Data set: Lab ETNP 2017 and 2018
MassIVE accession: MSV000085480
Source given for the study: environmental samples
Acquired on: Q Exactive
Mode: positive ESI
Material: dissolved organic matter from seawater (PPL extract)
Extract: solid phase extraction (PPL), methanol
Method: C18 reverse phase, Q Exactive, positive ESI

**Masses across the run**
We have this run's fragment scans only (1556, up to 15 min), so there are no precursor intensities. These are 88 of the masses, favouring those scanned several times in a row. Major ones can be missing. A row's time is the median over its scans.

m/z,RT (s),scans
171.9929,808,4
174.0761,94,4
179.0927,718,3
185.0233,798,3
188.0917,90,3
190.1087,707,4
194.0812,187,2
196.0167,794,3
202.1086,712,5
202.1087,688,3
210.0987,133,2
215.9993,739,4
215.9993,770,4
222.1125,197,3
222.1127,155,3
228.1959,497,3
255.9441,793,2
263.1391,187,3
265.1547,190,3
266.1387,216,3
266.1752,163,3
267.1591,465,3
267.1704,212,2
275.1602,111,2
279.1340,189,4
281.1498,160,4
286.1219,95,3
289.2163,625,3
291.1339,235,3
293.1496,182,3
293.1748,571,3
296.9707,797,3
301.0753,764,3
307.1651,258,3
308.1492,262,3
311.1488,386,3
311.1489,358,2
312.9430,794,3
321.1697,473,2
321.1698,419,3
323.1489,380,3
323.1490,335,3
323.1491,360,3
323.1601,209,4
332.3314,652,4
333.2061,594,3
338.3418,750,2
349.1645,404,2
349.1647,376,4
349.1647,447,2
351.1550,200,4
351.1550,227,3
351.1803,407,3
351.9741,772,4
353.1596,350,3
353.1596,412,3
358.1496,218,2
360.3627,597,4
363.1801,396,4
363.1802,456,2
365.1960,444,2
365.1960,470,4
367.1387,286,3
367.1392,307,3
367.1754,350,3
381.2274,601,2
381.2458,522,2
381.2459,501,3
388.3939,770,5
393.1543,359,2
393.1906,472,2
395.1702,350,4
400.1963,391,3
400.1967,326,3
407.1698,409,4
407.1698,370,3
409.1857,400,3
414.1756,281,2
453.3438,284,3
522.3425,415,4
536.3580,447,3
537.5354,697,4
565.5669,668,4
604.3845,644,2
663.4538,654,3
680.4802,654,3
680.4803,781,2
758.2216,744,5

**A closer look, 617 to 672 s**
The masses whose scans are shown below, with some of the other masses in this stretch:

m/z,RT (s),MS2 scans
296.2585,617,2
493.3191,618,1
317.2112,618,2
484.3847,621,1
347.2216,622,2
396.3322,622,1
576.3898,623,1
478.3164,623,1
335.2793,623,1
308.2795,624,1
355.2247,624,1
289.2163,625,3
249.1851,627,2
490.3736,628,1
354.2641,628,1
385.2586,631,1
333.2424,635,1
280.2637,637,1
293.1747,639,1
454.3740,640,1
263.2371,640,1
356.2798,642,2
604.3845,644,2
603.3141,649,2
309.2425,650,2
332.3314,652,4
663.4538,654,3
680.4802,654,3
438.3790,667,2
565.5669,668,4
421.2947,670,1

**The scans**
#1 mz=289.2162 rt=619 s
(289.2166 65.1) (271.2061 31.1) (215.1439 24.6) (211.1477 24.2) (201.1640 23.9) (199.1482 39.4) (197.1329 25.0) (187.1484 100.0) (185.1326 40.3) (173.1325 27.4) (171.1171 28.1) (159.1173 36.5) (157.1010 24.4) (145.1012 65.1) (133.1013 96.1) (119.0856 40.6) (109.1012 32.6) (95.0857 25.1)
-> Assigned ions: 187.1484 C14H19+, 133.1013 C10H13+. Composition C19H29O2+; not identified further. Confidence 1.00.

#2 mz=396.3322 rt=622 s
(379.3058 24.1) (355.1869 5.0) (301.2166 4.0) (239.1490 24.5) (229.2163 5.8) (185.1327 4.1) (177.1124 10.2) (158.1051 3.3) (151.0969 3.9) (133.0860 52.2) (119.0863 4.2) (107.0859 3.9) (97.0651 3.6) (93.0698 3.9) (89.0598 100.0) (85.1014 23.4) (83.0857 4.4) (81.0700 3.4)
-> Fragment formulas: 379.3058 C20H43O6+, 239.1490 C10H23O6+, 133.0860 C6H13O3+, 89.0598 C4H9O2+. Likely formula C20H42O6 ([M+NH4]+, ion C20H46NO6+). Confidence 0.93.
Ranked candidates for C20H42O6 [M+NH4]+:
- 2-[2-[2-[2-(2-decoxyethoxy)ethoxy]ethoxy]ethoxy]ethanol, CCCCCCCCCCOCCOCCOCCOCCOCCO, p=0.52
- CCCCC(C)CCCCOCCOCCOCCOCCOCCO, p=0.06
- CCCCCCC(C)CCOCCOCCOCCOCCOCCO, p=0.05
- CC(C)CCCCCCCOCCOCCOCCOCCOCCO, p=0.04
- CCCCCC(C)CCCOCCOCCOCCOCCOCCO, p=0.04
- something else, p=0.29

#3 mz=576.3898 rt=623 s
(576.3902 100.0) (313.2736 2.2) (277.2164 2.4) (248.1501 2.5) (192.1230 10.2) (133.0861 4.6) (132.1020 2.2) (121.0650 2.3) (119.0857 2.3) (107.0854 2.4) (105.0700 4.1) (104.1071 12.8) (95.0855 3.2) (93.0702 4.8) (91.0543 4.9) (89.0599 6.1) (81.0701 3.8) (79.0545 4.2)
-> Assigned product ions: 192.1230 C8H18NO4+, 104.1071 C5H14NO+. Composition C33H54NO7+; not identified further. Confidence 1.00.

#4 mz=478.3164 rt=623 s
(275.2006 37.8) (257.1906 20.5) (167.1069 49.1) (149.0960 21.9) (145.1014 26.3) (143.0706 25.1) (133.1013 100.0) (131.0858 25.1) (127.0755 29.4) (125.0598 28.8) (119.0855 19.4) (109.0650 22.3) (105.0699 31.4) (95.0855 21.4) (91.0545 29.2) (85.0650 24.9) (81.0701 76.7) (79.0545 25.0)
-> Fragment formulas: 275.2006 C18H27O2+, 167.1069 C10H15O2+, 133.1013 C10H13+, 127.0755 C7H11O2+, 105.0699 C8H9+, 81.0701 C6H9+. Composition C27H44NO6+; not identified further. Confidence 0.99.

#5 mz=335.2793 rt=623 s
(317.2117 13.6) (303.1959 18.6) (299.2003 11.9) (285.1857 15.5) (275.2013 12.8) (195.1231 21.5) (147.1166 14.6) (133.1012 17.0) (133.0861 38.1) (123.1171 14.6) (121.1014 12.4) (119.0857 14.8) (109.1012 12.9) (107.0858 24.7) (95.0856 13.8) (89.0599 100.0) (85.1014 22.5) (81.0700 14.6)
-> Fragment formulas: 195.1231 C8H19O5+, 107.0858 C8H11+, 85.1014 C6H13+. Ion formula probably C18H39O5+. Confidence 0.57.

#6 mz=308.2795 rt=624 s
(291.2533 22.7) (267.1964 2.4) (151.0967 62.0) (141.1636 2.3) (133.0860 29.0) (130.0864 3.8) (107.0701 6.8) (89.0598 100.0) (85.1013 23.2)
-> Losses from the precursor: NH3 to 291.2533. Peaks explained: 291.2533 C16H35O4+, 151.0967 C6H15O4+, 85.1013 C6H13+. [M+NH4]+ of C16H34O4; a weak lead is 2-[2-(2-decoxyethoxy)ethoxy]ethanol, CCCCCCCCCCOCCOCCOCCO or something close to it. Confidence 0.56.

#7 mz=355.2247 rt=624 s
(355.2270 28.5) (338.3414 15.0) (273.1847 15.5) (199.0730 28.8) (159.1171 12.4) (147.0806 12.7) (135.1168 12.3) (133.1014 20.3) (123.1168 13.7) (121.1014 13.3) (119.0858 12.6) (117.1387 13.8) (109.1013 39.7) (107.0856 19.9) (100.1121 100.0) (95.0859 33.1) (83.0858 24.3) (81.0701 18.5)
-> Peaks explained: 199.0730 C11H12NaO2+, 109.1013 C8H13+, 95.0859 C7H11+. Ion formula probably C21H32NaO3+. Confidence 0.66.
Ranked candidates for C21H32O3 [M+Na]+:
- oxymetholone, CC12CC(=CO)C(=O)CC1CCC1C2CCC2(C)C1CCC2(C)O, p=0.13
- something else, p=0.87

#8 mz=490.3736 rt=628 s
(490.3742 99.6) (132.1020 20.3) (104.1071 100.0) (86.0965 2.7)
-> Fragments: 132.1020 C6H14NO2+, 104.1071 C5H14NO+. Composition C26H52NO7+; not identified further. Confidence 0.99.

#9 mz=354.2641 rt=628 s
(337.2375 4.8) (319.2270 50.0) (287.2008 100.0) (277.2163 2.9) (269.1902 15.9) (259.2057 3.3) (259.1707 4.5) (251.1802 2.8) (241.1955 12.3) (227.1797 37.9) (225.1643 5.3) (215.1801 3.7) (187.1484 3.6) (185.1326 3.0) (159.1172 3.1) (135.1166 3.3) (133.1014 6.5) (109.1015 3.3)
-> Assigned product ions: 319.2270 C20H31O3+, 287.2008 C19H27O2+, 227.1797 C17H23+. Likely formula C20H32O4 ([M+NH4]+, ion C20H36NO4+). Confidence 1.00.

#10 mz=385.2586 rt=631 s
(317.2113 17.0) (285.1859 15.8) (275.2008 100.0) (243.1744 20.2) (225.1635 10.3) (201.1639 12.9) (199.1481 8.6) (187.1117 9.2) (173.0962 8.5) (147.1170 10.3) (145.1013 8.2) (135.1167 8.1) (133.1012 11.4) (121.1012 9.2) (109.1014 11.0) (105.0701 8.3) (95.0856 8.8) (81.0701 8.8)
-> Peaks explained: 317.2113 C20H29O3+, 285.1859 C19H25O2+, 275.2008 C18H27O2+, 201.1639 C15H21+. Likely formula C21H36O6 ([M+H]+, ion C21H37O6+). Confidence 0.82.

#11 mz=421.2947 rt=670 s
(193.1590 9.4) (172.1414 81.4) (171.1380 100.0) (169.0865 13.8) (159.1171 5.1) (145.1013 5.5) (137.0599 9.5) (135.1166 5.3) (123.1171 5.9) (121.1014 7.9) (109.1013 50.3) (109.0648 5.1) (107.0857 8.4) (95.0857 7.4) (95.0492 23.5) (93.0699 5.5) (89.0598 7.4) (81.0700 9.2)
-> Composition C25H41O5+; not identified further. A better scan would help confirm this. Confidence 0.94.

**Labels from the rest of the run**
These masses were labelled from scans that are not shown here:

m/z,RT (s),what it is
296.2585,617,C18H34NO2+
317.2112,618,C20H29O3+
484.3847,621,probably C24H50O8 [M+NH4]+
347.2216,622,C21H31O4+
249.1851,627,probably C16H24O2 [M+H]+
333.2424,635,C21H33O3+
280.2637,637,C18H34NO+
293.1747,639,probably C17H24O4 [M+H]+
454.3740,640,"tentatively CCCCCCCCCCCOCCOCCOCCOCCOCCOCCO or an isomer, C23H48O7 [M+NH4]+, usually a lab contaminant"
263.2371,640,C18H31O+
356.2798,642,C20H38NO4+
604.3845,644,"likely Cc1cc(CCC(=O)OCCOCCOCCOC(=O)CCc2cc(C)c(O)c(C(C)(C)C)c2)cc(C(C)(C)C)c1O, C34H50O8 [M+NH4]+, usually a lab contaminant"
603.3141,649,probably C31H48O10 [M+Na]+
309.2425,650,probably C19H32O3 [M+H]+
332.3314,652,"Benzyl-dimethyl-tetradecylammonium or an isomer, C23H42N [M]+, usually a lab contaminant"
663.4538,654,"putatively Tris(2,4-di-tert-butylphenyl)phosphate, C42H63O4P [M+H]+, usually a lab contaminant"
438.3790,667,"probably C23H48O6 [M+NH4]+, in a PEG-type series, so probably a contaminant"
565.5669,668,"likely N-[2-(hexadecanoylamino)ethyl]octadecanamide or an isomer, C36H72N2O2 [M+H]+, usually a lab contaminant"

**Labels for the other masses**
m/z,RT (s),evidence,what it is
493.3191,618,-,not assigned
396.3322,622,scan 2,probably C20H42O6 [M+NH4]+
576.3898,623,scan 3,C33H54NO7+
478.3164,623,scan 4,C27H44NO6+
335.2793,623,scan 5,tentatively C18H39O5+
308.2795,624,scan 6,"tentatively 2-[2-(2-decoxyethoxy)ethoxy]ethanol or an isomer, C16H34O4 [M+NH4]+, usually a lab contaminant"
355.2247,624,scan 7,tentatively C21H32NaO3+
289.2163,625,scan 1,C19H29O2+
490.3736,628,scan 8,C26H52NO7+
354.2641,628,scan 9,probably C20H32O4 [M+NH4]+
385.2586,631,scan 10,probably C21H36O6 [M+H]+
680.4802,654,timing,"probably [M+NH4]+ of the molecule that gives 663.4538 (putatively Tris(2,4-di-tert-butylphenyl)phosphate), usually a lab contaminant"
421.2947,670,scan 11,probably C25H41O5+

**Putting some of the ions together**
- At 654 s, 2 masses probably come from one molecule, putatively Tris(2,4-di-tert-butylphenyl)phosphate (C42H63O4P), usually a lab contaminant: 663.4538 [M+H]+ and 680.4802 [M+NH4]+.